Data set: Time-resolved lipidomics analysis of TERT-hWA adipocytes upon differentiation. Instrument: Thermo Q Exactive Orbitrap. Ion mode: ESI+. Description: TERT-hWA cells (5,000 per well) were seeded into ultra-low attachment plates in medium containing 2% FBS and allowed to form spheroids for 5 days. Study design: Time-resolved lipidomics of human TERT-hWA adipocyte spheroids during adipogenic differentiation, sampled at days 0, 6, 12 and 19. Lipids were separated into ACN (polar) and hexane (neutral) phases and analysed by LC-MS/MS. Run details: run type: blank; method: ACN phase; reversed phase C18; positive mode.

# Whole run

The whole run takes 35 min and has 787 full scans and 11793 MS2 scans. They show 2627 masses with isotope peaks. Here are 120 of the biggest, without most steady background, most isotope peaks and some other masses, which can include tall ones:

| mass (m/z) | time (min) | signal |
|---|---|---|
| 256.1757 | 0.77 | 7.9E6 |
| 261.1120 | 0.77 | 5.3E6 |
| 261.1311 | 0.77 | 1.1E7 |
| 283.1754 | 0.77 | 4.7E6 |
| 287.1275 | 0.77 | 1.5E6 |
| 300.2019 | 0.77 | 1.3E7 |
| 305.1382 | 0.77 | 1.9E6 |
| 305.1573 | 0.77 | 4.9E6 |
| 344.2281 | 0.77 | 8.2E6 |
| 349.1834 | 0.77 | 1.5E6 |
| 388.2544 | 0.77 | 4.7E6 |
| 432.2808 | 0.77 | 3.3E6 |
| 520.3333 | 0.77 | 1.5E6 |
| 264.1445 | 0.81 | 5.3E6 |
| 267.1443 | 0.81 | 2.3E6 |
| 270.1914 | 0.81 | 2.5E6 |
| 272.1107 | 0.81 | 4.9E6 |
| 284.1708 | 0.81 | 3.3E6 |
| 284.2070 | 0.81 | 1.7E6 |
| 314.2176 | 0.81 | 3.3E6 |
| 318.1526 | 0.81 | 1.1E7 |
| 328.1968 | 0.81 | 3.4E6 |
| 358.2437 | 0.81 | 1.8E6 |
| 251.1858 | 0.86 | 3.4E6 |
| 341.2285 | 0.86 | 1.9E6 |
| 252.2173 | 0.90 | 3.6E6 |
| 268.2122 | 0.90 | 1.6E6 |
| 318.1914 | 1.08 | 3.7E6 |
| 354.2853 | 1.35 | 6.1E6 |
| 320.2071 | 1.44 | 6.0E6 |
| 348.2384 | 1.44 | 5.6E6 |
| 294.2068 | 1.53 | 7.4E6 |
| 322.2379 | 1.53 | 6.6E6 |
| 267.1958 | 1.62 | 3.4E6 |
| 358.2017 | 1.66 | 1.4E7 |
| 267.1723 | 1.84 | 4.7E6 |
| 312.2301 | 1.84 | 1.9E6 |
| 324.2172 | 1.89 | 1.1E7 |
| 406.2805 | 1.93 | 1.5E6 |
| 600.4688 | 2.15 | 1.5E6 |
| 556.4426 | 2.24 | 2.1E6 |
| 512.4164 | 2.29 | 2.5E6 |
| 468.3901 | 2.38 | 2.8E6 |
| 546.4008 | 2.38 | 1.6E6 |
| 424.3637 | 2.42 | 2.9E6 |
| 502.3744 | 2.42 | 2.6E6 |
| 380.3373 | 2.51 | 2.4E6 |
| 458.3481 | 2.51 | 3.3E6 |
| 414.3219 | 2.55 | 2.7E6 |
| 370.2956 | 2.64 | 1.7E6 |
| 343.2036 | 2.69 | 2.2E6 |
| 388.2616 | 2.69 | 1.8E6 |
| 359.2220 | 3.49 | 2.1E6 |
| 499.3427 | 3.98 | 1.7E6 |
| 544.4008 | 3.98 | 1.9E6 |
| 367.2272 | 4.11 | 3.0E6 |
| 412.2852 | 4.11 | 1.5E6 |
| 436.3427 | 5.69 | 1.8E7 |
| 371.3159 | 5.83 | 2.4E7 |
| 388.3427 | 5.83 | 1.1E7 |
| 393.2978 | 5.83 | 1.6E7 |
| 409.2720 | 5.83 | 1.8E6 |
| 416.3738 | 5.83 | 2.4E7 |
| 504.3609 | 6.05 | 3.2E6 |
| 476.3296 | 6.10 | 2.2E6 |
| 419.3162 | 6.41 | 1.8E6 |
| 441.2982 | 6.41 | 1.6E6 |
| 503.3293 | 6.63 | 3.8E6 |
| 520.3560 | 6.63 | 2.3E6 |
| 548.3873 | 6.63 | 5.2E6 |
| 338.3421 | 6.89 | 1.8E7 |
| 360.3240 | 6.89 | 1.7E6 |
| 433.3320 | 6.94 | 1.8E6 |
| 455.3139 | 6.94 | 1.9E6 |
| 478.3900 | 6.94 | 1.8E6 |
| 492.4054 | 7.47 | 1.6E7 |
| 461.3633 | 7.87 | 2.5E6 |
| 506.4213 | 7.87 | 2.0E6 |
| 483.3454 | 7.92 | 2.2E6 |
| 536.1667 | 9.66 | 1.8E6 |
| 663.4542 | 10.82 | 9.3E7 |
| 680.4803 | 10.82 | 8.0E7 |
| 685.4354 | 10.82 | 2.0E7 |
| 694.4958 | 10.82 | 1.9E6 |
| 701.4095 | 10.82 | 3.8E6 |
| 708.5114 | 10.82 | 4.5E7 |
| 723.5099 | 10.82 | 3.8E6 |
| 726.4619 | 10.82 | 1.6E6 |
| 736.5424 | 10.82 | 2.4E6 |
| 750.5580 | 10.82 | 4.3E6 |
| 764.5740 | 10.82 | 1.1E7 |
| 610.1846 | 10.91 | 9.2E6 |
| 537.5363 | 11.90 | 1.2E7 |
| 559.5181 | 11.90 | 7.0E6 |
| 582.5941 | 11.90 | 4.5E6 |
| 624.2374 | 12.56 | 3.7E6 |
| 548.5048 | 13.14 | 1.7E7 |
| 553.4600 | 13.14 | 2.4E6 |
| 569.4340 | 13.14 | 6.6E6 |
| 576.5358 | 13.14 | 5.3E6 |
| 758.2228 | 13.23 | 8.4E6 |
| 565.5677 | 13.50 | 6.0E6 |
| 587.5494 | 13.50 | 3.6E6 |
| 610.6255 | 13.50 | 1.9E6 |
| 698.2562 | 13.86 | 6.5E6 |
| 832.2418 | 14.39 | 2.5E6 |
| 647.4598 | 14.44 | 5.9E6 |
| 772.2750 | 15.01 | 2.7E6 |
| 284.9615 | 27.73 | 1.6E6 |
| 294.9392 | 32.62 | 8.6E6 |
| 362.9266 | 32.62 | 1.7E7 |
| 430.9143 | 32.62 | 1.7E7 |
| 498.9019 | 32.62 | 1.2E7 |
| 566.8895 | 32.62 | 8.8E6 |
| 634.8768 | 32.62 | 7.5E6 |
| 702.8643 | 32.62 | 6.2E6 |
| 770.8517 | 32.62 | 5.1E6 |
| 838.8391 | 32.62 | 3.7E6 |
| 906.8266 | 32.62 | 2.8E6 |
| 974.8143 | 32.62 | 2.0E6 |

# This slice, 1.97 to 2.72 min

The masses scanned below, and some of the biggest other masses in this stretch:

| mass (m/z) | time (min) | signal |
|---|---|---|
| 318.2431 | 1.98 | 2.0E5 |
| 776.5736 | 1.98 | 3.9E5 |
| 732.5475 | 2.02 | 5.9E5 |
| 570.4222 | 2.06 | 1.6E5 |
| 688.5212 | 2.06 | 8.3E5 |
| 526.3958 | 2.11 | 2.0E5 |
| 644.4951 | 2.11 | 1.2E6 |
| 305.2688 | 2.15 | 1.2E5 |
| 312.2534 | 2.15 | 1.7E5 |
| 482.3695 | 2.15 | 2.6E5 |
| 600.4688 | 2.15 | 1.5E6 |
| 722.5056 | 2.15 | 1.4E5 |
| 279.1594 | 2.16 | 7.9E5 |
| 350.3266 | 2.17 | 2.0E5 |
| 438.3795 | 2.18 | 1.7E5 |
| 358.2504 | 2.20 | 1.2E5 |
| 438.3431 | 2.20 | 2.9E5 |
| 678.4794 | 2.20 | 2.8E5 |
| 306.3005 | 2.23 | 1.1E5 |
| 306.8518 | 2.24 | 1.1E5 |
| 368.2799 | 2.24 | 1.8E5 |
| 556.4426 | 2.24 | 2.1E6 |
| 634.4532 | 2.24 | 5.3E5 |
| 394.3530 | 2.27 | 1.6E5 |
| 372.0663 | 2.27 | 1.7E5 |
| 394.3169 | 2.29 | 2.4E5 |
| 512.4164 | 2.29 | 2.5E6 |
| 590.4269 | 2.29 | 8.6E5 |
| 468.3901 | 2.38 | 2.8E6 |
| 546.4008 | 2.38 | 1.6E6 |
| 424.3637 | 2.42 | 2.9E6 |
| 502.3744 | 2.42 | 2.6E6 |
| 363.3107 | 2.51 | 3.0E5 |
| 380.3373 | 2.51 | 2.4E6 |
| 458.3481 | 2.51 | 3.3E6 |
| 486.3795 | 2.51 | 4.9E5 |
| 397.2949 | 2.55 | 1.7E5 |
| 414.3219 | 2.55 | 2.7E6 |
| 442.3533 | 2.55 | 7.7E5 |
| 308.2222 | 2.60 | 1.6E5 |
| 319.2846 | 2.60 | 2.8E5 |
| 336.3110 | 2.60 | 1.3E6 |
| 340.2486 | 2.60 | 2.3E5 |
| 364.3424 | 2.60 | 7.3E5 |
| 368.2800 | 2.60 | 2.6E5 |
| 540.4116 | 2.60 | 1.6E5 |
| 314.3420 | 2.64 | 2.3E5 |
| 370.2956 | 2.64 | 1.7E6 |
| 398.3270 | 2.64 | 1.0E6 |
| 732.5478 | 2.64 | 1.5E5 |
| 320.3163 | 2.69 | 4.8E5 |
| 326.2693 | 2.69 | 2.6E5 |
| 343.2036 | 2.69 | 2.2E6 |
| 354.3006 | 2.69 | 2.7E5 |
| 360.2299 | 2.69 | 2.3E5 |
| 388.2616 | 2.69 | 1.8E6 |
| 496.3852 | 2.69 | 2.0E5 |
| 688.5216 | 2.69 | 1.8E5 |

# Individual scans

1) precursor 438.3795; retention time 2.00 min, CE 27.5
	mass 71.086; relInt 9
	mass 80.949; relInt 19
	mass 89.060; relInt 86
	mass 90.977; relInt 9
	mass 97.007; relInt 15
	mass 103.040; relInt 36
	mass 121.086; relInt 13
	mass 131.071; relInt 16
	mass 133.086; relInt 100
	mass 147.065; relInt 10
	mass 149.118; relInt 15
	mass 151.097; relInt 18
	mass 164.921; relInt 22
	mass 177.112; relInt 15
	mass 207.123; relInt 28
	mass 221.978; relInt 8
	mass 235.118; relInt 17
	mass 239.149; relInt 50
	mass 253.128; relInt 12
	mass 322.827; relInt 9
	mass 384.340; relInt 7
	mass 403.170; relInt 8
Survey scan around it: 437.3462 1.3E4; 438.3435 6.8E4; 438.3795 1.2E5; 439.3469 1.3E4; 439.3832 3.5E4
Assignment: C23H52NO6+; most likely C23H48O6 as [M+NH4]+. No structure assigned. A better scan would help confirm this. (p = 0.88).
Peaks:
71.086 C5H11+
103.040 C4H7O3+
121.086 C5H13O3+
131.071 C6H11O3+
147.065 C6H11O4+
149.118 C7H17O3+
151.097 C6H15O4+
207.123 C9H19O5+
239.149 C10H23O6+
Candidates for C23H48O6 [M+NH4]+, with the chance of each:
2-[2-[2-[2-(2-tridecoxyethoxy)ethoxy]ethoxy]ethoxy]ethanol, CCCCCCCCCCCCCOCCOCCOCCOCCOCCO 25%
CCCCCCCCCCCC(C)OCCOCCOCCOCCOCCO (in silico) 4%
other 71%

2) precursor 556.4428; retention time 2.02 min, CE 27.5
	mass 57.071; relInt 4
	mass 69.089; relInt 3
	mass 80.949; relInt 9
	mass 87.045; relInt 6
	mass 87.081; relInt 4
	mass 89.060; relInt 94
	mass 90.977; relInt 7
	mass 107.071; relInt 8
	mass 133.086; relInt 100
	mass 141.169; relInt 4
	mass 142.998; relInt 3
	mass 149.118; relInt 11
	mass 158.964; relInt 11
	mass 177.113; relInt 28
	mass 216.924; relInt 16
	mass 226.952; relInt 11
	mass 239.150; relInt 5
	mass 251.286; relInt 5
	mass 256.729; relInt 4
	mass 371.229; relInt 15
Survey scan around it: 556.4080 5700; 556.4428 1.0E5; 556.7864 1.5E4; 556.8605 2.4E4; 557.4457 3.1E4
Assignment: Likely Octaethylene glycol monododecyl ether, CCCCCCCCCCCCOCCOCCOCCOCCOCCOCCOCCOCCO or a close isomer (C28H58O9, [M+NH4]+). (p = 0.72).
Peaks:
87.045 C4H7O2+
89.060 C4H9O2+
107.071 C4H11O3+
133.086 C6H13O3+
149.118 C7H17O3+
177.113 C8H17O4+
239.150 C10H23O6+
371.229 C16H35O9+

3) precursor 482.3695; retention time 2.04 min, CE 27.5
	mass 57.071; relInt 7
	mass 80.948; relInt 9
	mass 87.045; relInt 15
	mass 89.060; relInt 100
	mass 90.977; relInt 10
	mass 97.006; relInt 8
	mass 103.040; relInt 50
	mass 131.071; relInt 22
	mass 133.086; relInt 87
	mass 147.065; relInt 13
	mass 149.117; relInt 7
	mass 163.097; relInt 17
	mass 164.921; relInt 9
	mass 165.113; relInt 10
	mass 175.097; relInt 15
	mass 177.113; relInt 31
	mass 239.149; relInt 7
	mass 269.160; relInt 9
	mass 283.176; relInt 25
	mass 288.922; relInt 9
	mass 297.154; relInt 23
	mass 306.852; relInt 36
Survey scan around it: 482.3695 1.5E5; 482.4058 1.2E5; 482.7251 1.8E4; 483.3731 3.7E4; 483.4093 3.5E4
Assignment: C24H52NO8+; most likely C24H48O8 as [M+NH4]+. No structure assigned. (p = 0.97).
Peaks:
57.071 C4H9+
87.045 C4H7O2+
89.060 C4H9O2+
103.040 C4H7O3+
131.071 C6H11O3+
133.086 C6H13O3+
147.065 C6H11O4+
149.117 C7H17O3+
163.097 C7H15O4+
165.113 C7H17O4+
175.097 C8H15O4+
177.113 C8H17O4+
239.149 C10H23O6+
269.160 C11H25O7+
283.176 C12H27O7+
297.154 C12H25O8+
Candidates for C24H48O8 [M+NH4]+, with the chance of each:
3,6,9,12,15,18-Hexaoxatriacontanoic acid, CCCCCCCCCCCCOCCOCCOCCOCCOCCOCC(=O)O 16%
CCCCCCCCCCCCOC(=O)COCCOCCOCCOCCOCCO (in silico) 8%
other 76%

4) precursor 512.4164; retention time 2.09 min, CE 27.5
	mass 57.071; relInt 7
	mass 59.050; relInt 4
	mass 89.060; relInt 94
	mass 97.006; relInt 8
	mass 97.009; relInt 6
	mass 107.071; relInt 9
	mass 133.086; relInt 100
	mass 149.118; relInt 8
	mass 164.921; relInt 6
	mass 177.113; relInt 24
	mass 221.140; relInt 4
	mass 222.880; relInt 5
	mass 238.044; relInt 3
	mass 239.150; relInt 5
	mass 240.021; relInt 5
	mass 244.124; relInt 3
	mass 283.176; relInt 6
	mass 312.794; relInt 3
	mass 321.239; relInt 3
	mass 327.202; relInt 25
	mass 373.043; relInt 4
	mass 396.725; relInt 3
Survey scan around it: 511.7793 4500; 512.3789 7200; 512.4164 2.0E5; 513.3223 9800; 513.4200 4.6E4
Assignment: C26H58NO8+; most likely C26H54O8 as [M+NH4]+. No structure assigned. (p = 0.92). Class: Organooxygen compounds.
Peaks:
57.071 C4H9+
89.060 C4H9O2+
107.071 C4H11O3+
133.086 C6H13O3+
149.118 C7H17O3+
177.113 C8H17O4+
239.150 C10H23O6+
283.176 C12H27O7+
327.202 C14H31O8+
Candidates for C26H54O8 [M+NH4]+, with the chance of each:
Dodecylheptaglycol, CCCCCCCCCCCCOCCOCCOCCOCCOCCOCCOCCO 32%
CCCCCCCCCCC(C)OCCOCCOCCOCCOCCOCCOCCO (in silico) 4%
other 64%

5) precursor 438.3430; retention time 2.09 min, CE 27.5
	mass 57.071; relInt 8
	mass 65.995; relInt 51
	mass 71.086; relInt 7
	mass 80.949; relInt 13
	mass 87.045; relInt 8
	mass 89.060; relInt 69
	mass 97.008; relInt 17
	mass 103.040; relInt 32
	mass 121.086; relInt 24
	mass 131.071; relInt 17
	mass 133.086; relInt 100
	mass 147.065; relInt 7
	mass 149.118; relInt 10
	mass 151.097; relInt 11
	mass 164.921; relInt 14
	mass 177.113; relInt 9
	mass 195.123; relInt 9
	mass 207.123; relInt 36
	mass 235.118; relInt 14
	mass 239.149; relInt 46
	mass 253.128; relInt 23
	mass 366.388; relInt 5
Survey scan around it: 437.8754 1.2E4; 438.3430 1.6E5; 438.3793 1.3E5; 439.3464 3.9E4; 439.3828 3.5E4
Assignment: C22H48NO7+; most likely C22H44O7 as [M+NH4]+. No structure assigned. (p = 0.86). Class: Carboxylic acids and derivatives. A better scan would help confirm this.
Peaks:
57.071 C4H9+
71.086 C5H11+
87.045 C4H7O2+
89.060 C4H9O2+
103.040 C4H7O3+
121.086 C5H13O3+
131.071 C6H11O3+
133.086 C6H13O3+
147.065 C6H11O4+
149.118 C7H17O3+
151.097 C6H15O4+
177.113 C8H17O4+
195.123 C8H19O5+
207.123 C9H19O5+
235.118 C10H19O6+
239.149 C10H23O6+
253.128 C10H21O7+
Candidates for C22H44O7 [M+NH4]+, with the chance of each:
3,6,9,12,15-Pentaoxaheptacosanoicacid, CCCCCCCCCCCCOCCOCCOCCOCCOCC(=O)O 12%
CCCCCCCCCCCCOC(=O)COCCOCCOCCOCCO (in silico) 3%
other 85%

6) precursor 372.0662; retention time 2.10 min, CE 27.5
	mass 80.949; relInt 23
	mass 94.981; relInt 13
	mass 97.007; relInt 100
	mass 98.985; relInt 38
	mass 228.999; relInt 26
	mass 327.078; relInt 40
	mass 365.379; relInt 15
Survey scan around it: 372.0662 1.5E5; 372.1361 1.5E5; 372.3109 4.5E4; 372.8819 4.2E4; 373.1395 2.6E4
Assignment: Reads as inorganic or metal-containing ion. A better scan would help confirm this. (p = 0.78) The spectrum may be mixed.

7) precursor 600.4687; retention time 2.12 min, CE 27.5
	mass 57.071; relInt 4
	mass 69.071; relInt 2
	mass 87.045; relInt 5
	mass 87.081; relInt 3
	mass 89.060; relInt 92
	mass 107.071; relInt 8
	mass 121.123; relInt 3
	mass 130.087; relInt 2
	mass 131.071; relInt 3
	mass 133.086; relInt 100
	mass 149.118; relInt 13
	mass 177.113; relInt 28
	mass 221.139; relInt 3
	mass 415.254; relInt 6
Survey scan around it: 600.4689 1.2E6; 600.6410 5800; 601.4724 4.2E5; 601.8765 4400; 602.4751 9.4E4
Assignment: Likely Polidocanol, CCCCCCCCCCCCOCCOCCOCCOCCOCCOCCOCCOCCOCCO or a close isomer (C30H62O10, [M+NH4]+). (p = 0.86).
Peaks:
87.045 C4H7O2+
89.060 C4H9O2+
107.071 C4H11O3+
133.086 C6H13O3+
149.118 C7H17O3+
177.113 C8H17O4+
415.254 C18H39O10+

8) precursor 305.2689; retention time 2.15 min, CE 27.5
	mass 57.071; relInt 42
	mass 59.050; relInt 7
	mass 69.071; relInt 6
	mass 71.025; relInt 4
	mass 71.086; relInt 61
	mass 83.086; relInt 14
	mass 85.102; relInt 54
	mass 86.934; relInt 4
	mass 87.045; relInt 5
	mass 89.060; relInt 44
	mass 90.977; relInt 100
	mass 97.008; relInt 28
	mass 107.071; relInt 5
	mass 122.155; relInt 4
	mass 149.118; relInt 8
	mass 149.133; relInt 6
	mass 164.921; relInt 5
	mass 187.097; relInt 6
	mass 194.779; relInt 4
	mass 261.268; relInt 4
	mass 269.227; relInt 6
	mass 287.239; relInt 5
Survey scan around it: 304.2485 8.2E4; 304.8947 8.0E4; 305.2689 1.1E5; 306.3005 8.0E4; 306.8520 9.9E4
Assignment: C17H37O4+; most likely C17H36O4 as [M+H]+. No structure assigned. (p = 0.98) The spectrum may be mixed.
Peaks:
57.071 C4H9+
59.050 C3H7O+
69.071 C5H9+
71.086 C5H11+
83.086 C6H11+
85.102 C6H13+
87.045 C4H7O2+
107.071 C4H11O3+
149.118 C7H17O3+
149.133 C11H17+

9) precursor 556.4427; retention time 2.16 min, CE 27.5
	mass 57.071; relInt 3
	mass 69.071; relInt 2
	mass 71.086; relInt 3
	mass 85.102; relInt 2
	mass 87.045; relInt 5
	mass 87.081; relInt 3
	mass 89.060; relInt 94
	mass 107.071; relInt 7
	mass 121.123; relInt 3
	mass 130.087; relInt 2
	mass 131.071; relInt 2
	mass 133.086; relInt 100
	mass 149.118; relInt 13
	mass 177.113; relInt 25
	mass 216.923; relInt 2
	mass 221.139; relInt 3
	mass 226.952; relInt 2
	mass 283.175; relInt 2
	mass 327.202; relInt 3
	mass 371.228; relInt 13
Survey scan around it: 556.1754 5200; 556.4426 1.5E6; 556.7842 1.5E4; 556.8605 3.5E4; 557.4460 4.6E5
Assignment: [M+NH4]+ of C28H58O9; a weak lead is Octaethylene glycol monododecyl ether, CCCCCCCCCCCCOCCOCCOCCOCCOCCOCCOCCOCCO or something close to it. (p = 0.70).
Peaks:
87.045 C4H7O2+
89.060 C4H9O2+
107.071 C4H11O3+
133.086 C6H13O3+
149.118 C7H17O3+
177.113 C8H17O4+
371.228 C16H35O9+

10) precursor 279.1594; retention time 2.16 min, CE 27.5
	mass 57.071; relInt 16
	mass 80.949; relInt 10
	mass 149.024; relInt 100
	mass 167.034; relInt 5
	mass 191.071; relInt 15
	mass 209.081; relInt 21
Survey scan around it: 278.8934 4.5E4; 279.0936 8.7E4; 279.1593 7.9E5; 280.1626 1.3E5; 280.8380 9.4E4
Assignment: C16H23O4+; most likely C16H22O4 as [M+H]+. No structure assigned. (p = 0.95).
Peaks:
57.071 C4H9+
149.024 C8H5O3+
167.034 C8H7O4+
191.071 C11H11O3+ (loss of C5H12O)
209.081 C11H13O4+ (loss of C5H10)
Candidates for C16H22O4 [M+H]+, with the chance of each:
2-O-pentan-2-yl 1-O-propyl benzene-1,2-dicarboxylate, CCCOC(=O)c1ccccc1C(=O)OC(C)CCC 6%
Dibutyl phthalate, CCCCOC(=O)c1ccccc1C(=O)OCCCC 4%
Diisobutyl phthalate, CC(C)COC(=O)c1ccccc1C(=O)OCC(C)C 3%
other 87%

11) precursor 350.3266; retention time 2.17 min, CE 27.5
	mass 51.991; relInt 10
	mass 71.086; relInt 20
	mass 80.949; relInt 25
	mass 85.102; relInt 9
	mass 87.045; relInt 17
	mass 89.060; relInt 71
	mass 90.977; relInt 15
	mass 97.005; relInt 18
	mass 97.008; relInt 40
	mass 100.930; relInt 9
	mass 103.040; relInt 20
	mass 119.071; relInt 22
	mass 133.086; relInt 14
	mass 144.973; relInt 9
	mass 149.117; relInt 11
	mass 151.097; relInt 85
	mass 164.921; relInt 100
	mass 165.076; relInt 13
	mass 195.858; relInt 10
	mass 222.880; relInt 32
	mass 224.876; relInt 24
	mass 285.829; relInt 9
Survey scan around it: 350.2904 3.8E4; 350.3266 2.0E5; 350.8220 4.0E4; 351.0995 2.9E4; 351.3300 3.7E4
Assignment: C19H44NO4+; most likely C19H40O4 as [M+NH4]+. No structure assigned. Some main peaks are unassigned, so the spectrum may be mixed.

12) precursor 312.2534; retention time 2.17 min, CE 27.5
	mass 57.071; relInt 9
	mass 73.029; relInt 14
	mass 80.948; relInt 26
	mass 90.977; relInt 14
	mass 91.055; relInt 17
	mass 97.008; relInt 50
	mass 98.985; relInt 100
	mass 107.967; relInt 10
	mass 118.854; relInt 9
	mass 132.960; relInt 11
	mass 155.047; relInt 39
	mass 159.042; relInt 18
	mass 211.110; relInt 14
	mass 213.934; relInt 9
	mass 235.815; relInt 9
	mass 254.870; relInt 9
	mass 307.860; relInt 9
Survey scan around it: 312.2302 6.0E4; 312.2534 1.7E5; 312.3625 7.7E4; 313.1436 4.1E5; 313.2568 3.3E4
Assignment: Tentative composition C18H34NO3+. This spectrum alone may not be enough to confirm it. The spectrum may be mixed.

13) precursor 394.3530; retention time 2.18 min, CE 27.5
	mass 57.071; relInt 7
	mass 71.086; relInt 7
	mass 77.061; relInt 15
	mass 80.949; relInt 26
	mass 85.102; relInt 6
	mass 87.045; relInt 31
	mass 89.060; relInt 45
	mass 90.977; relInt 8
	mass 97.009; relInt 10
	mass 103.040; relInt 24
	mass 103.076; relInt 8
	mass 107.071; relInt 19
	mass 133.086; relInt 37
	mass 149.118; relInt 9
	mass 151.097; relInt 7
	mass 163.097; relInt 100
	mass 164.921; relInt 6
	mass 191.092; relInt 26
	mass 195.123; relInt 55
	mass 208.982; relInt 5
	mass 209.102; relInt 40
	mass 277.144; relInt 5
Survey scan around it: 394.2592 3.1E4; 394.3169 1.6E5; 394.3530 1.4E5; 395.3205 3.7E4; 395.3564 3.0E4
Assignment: Tentative composition C21H48NO5+. (p = 0.66) The spectrum may be mixed.
Peaks:
57.071 C4H9+
71.086 C5H11+
77.061 C3H9O2+
85.102 C6H13+
87.045 C4H7O2+
103.040 C4H7O3+
103.076 C5H11O2+
107.071 C4H11O3+
149.118 C7H17O3+
151.097 C6H15O4+
163.097 C7H15O4+
195.123 C8H19O5+
Candidates for C21H44O5 [M+NH4]+, with the chance of each:
2-[2-[2-(2-tridecoxyethoxy)ethoxy]ethoxy]ethanol, CCCCCCCCCCCCCOCCOCCOCCOCCO 18%
other 82%

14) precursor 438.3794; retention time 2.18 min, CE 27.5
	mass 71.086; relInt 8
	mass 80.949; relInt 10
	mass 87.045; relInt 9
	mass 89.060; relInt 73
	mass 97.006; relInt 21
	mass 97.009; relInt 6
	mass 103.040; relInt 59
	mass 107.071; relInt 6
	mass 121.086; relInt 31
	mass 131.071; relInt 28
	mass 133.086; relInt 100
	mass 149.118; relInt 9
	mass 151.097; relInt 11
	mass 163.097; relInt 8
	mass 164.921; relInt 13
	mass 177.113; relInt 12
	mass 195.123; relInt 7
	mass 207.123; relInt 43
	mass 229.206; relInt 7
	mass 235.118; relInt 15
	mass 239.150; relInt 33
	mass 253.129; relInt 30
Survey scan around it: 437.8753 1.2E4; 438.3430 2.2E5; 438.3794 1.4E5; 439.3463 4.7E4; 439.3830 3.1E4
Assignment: C23H52NO6+; most likely C23H48O6 as [M+NH4]+. No structure assigned. A better scan would help confirm this. (p = 0.88) The spectrum may be mixed.
Peaks:
71.086 C5H11+
87.045 C4H7O2+
103.040 C4H7O3+
107.071 C4H11O3+
121.086 C5H13O3+
131.071 C6H11O3+
149.118 C7H17O3+
151.097 C6H15O4+
163.097 C7H15O4+
195.123 C8H19O5+
207.123 C9H19O5+
239.150 C10H23O6+
Candidates for C23H48O6 [M+NH4]+, with the chance of each:
2-[2-[2-[2-(2-tridecoxyethoxy)ethoxy]ethoxy]ethoxy]ethanol, CCCCCCCCCCCCCOCCOCCOCCOCCOCCO 25%
CCCCCCCCCCCC(C)OCCOCCOCCOCCOCCO (in silico) 4%
other 71%

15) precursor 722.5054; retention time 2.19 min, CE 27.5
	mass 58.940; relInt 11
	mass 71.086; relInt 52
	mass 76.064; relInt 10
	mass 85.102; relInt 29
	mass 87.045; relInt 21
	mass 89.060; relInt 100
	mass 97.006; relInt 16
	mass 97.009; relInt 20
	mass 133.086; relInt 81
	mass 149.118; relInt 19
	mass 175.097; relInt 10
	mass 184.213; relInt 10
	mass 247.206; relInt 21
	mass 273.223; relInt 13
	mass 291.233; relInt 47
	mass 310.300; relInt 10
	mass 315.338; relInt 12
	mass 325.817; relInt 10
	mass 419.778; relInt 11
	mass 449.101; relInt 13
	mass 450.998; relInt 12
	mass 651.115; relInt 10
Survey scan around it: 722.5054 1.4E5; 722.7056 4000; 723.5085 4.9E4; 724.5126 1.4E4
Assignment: Tentatively CCCCCCCCCc1ccc(OCCOCCOCCOCCOCCOCCOCCOCCOCCOCCOCCO)cc1 (C37H68O12, [M+NH4]+). (p = 0.68). Class: Phenol ethers.
Peaks:
71.086 C5H11+
85.102 C6H13+
87.045 C4H7O2+
89.060 C4H9O2+
133.086 C6H13O3+
149.118 C7H17O3+
175.097 C8H15O4+
247.206 C17H27O+
273.223 C19H29O+
291.233 C19H31O2+
Candidates for C37H68O12 [M+NH4]+, with the chance of each:
CCCCCCCCCc1ccc(OCCOCCOCCOCCOCCOCCOCCOCCOCCOCCOCCO)cc1 68%
other 32%

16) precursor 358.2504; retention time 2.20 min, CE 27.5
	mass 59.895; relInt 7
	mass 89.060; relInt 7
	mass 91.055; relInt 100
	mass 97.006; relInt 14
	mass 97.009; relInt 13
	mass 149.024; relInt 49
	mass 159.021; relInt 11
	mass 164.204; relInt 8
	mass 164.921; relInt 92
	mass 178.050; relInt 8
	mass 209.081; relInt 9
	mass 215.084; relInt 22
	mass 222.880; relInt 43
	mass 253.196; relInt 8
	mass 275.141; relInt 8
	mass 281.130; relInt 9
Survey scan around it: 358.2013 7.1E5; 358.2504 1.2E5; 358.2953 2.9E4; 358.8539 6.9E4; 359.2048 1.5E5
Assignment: Low-mass fragments fit 91.055 C7H7+, 89.060 C4H9O2+. Commonly read as 91.055 (benzyl or tropylium), though other structures fit. The spectrum may be mixed.

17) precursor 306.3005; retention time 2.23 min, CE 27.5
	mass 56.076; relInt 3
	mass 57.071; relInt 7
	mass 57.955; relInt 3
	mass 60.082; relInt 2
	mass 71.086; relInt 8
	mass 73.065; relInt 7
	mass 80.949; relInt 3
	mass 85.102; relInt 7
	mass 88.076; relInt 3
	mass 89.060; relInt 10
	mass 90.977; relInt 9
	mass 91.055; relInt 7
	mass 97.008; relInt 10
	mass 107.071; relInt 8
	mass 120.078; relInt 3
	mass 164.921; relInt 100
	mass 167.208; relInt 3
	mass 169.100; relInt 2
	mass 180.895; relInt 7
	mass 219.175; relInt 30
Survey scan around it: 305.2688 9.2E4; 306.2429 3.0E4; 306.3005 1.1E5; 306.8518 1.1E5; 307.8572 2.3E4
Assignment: C17H40NO3+; most likely C17H36O3 as [M+NH4]+. No structure assigned. Some main peaks are unassigned, so the spectrum may be mixed.

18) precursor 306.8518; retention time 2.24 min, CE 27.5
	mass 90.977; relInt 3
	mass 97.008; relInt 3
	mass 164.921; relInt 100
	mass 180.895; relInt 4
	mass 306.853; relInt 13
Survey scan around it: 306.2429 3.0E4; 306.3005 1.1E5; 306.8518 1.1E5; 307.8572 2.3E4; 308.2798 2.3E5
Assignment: Reads as inorganic or metal-containing ion. (p = 0.80)

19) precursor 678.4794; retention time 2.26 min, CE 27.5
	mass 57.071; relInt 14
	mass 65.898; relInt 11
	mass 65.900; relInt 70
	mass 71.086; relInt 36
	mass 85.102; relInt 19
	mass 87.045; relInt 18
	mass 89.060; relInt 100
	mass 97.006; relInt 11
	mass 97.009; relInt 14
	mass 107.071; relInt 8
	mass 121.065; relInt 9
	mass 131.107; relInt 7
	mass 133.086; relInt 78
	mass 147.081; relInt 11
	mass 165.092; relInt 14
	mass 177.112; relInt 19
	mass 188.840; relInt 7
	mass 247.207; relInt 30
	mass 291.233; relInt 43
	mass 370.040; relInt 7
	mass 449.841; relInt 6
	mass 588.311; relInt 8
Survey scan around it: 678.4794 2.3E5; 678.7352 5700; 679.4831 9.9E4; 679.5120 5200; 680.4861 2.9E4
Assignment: C35H68NO11+; most likely C35H64O11 as [M+NH4]+. No structure assigned. (p = 0.94).
Peaks:
57.071 C4H9+
71.086 C5H11+
85.102 C6H13+
87.045 C4H7O2+
89.060 C4H9O2+
107.071 C4H11O3+
121.065 C8H9O+
131.107 C7H15O2+
133.086 C6H13O3+
147.081 C10H11O+
165.092 C10H13O2+
177.112 C8H17O4+
247.207 C17H27O+
291.233 C19H31O2+
Candidates for C35H64O11 [M+NH4]+, with the chance of each:
CCCCCCCCCc1ccc(OCCOCCOCCOCCOCCOCCOCCOCCOCCOCCO)cc1 29%
CCCCCCC(C)(C)c1ccc(OCCOCCOCCOCCOCCOCCOCCOCCOCCOCCO)cc1 14%
CC(C)C(C)CC(C)(C)c1ccc(OCCOCCOCCOCCOCCOCCOCCOCCOCCOCCO)cc1 6%
CC(C)CCCCCCc1ccc(OCCOCCOCCOCCOCCOCCOCCOCCOCCOCCO)cc1 3%
other 48%

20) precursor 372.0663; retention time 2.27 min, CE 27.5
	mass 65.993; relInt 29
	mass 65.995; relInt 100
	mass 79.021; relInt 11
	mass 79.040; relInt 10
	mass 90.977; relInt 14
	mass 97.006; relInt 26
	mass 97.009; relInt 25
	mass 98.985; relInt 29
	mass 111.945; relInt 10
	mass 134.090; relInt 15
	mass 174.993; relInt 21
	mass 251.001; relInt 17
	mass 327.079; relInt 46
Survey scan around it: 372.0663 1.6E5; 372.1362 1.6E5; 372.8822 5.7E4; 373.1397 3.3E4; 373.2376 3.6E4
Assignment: Reads as inorganic or metal-containing ion. A better scan would help confirm this. (p = 0.78) The spectrum may be mixed.

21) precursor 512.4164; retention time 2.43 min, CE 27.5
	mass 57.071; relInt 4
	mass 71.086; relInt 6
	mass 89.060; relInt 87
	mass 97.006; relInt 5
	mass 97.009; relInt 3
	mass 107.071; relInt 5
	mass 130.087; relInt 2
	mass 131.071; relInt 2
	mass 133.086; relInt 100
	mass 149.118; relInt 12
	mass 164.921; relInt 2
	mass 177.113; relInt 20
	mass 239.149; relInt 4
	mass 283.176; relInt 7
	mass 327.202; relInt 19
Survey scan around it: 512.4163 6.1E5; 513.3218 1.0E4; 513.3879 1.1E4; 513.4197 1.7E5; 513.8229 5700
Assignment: C26H58NO8+; most likely C26H54O8 as [M+NH4]+. No structure assigned. (p = 0.94).
Peaks:
71.086 C5H11+
89.060 C4H9O2+
107.071 C4H11O3+
133.086 C6H13O3+
149.118 C7H17O3+
177.113 C8H17O4+
239.149 C10H23O6+
283.176 C12H27O7+
327.202 C14H31O8+
Candidates for C26H54O8 [M+NH4]+, with the chance of each:
Dodecylheptaglycol, CCCCCCCCCCCCOCCOCCOCCOCCOCCOCCOCCO 32%
CCCCCCCCCCC(C)OCCOCCOCCOCCOCCOCCOCCO (in silico) 4%
other 64%

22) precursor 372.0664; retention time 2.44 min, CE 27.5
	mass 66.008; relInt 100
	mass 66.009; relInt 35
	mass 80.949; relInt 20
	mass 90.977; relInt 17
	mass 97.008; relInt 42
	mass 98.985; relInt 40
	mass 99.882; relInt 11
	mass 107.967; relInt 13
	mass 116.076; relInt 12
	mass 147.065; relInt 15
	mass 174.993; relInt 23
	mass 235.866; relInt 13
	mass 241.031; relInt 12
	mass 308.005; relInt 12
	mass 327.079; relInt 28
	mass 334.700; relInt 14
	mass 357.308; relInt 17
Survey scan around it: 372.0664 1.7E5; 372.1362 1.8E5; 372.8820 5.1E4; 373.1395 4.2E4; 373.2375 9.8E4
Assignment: Reads as inorganic or metal-containing ion. A better scan would help confirm this. (p = 0.78) The spectrum may be mixed.

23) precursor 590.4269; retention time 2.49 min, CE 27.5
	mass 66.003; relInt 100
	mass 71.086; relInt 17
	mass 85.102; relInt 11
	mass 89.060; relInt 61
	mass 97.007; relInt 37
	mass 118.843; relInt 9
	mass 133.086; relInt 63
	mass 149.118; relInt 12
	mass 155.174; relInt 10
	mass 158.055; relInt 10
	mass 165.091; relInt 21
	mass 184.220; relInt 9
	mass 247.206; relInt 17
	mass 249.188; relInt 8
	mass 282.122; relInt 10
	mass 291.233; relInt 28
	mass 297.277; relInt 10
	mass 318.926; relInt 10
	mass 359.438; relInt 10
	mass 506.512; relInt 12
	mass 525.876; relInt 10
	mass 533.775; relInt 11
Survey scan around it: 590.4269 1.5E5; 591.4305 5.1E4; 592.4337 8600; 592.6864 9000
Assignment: Tentative composition C31H60NO9+. (p = 0.85). Class: Phenol ethers.
Peaks:
71.086 C5H11+
85.102 C6H13+
149.118 C7H17O3+
165.091 C10H13O2+
247.206 C17H27O+
291.233 C19H31O2+

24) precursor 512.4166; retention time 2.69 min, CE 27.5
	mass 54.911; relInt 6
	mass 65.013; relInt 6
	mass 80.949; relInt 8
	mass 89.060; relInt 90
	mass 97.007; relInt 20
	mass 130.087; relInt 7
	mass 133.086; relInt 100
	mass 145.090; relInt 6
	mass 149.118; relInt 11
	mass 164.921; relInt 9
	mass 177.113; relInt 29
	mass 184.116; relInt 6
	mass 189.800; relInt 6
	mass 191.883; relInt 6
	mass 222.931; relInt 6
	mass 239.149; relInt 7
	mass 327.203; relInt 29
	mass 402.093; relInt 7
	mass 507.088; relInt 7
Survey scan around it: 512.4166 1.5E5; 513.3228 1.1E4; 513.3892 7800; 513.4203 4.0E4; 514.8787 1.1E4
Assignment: C26H58NO8+; most likely C26H54O8 as [M+NH4]+. No structure assigned. (p = 0.90). Class: Organooxygen compounds.
Peaks:
89.060 C4H9O2+
133.086 C6H13O3+
149.118 C7H17O3+
177.113 C8H17O4+
239.149 C10H23O6+
327.203 C14H31O8+
Candidates for C26H54O8 [M+NH4]+, with the chance of each:
Dodecylheptaglycol, CCCCCCCCCCCCOCCOCCOCCOCCOCCOCCOCCO 32%
CCCCCCCCCCC(C)OCCOCCOCCOCCOCCOCCOCCO (in silico) 4%
other 64%

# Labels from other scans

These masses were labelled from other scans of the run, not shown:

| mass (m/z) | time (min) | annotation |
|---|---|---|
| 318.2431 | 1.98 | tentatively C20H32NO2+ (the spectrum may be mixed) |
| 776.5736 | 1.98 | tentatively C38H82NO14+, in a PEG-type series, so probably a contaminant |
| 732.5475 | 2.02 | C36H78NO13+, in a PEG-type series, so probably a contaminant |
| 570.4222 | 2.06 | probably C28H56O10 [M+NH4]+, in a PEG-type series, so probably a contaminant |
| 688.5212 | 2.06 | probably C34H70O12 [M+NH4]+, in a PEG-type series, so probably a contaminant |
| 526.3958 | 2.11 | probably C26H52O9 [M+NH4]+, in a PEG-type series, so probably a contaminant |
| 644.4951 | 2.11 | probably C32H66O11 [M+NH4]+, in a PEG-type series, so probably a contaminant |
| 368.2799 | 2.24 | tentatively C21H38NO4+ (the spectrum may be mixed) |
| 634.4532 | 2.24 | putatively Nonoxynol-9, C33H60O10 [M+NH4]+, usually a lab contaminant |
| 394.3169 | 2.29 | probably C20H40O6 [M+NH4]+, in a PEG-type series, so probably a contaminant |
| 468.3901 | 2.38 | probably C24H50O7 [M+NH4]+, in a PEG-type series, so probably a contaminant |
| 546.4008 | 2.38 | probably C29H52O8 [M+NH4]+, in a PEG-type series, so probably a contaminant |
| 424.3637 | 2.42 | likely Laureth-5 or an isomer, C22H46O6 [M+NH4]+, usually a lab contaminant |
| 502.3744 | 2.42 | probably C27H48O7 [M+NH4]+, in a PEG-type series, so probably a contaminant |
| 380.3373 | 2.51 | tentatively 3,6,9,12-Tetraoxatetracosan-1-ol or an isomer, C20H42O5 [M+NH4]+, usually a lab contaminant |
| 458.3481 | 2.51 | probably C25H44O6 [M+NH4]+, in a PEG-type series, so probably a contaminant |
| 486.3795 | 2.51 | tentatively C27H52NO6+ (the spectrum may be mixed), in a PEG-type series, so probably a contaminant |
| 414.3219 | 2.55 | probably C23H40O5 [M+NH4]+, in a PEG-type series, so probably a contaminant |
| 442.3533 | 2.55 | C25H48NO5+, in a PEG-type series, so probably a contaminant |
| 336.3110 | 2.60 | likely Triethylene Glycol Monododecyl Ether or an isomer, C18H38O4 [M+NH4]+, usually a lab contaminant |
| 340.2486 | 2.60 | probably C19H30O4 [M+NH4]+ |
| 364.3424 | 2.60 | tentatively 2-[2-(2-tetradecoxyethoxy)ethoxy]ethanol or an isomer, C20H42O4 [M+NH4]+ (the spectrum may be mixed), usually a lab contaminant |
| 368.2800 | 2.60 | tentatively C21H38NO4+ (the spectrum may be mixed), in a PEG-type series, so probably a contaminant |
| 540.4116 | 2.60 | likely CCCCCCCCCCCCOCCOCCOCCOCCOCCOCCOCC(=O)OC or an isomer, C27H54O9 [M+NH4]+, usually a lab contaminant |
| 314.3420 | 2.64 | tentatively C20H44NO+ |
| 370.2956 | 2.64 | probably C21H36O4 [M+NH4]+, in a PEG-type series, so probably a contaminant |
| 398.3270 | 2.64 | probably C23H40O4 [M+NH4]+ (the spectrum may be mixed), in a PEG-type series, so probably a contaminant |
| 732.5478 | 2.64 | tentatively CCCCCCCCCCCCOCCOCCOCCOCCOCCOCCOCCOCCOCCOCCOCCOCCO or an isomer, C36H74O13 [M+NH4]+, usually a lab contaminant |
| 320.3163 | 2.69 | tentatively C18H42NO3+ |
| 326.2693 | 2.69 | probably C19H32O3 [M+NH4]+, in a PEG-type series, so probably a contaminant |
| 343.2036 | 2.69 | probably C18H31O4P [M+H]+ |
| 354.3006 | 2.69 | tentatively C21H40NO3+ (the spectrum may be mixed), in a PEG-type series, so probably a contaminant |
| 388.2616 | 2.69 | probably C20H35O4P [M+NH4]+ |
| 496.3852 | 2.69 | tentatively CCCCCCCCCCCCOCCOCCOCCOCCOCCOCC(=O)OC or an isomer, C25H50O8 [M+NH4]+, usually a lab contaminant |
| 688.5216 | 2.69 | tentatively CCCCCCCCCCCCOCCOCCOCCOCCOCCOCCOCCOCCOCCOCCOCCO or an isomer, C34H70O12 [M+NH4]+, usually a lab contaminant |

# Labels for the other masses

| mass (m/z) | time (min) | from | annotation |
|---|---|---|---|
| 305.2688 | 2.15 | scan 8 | probably C17H36O4 [M+H]+ (the spectrum may be mixed) |
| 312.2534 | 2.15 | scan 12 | tentatively C18H34NO3+ (the spectrum may be mixed) |
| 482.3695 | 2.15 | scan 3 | probably C24H48O8 [M+NH4]+, in a PEG-type series, so probably a contaminant |
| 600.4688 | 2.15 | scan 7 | likely Polidocanol or an isomer, C30H62O10 [M+NH4]+, usually a lab contaminant |
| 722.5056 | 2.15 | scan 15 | tentatively CCCCCCCCCc1ccc(OCCOCCOCCOCCOCCOCCOCCOCCOCCOCCOCCO)cc1, C37H68O12 [M+NH4]+, usually a lab contaminant |
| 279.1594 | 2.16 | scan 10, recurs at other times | probably C16H22O4 [M+H]+ (perhaps background, or a peak's tail) |
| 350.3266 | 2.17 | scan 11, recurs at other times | probably C19H40O4 [M+NH4]+ (the spectrum may be mixed) (perhaps background, or a peak's tail) |
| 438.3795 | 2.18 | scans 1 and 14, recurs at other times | probably C23H48O6 [M+NH4]+ (perhaps background, or a peak's tail) |
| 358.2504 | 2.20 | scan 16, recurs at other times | unknown (perhaps background, or a peak's tail) |
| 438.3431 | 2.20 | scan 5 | probably C22H44O7 [M+NH4]+, in a PEG-type series, so probably a contaminant |
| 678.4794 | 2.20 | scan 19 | probably C35H64O11 [M+NH4]+, in a PEG-type series, so probably a contaminant |
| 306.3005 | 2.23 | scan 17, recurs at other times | probably C17H36O3 [M+NH4]+ (the spectrum may be mixed) (perhaps background, or a peak's tail) |
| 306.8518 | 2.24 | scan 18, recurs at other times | probably an inorganic or metal-containing ion (perhaps background, or a peak's tail) |
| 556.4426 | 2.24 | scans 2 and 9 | likely Octaethylene glycol monododecyl ether or an isomer, C28H58O9 [M+NH4]+, usually a lab contaminant |
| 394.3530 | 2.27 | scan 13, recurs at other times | tentatively C21H48NO5+ (the spectrum may be mixed) (perhaps background, or a peak's tail) |
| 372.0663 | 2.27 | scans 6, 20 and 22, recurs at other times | probably an inorganic or metal-containing ion (perhaps background, or a peak's tail) |
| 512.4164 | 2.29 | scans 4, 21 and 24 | probably C26H54O8 [M+NH4]+, in a PEG-type series, so probably a contaminant |
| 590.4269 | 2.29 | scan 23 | tentatively C31H60NO9+, in a PEG-type series, so probably a contaminant |
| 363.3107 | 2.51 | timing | probably [M+H]+ of the molecule that gives 380.3373 (tentatively 3,6,9,12-Tetraoxatetracosan-1-ol or an isomer), usually a lab contaminant |
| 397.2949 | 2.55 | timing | probably [M+H]+ of the molecule that gives 414.3219 (C23H40O5), in a PEG-type series, so probably a contaminant |
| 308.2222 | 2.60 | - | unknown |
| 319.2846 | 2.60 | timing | probably [M+H]+ of the molecule that gives 336.3110 (likely Triethylene Glycol Monododecyl Ether or an isomer), usually a lab contaminant |
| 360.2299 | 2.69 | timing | probably [M+NH4]+ of the molecule that gives 343.2036 (C18H31O4P) |

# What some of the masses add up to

- At 2.51 min, 2 masses probably come from one molecule, tentatively 3,6,9,12-Tetraoxatetracosan-1-ol or an isomer (C20H42O5), usually a lab contaminant: 380.3373 [M+NH4]+ and 363.3107 [M+H]+.
- At 2.55 min, 2 masses probably come from one molecule, C23H40O5, in a PEG-type series, so probably a contaminant: 414.3219 [M+NH4]+ and 397.2949 [M+H]+.
- At 2.60 min, 2 masses probably come from one molecule, likely Triethylene Glycol Monododecyl Ether or an isomer (C18H38O4), usually a lab contaminant: 336.3110 [M+NH4]+ and 319.2846 [M+H]+.
- At 2.69 min, 2 masses probably come from one molecule, C18H31O4P: 343.2036 [M+H]+ and 360.2299 [M+NH4]+.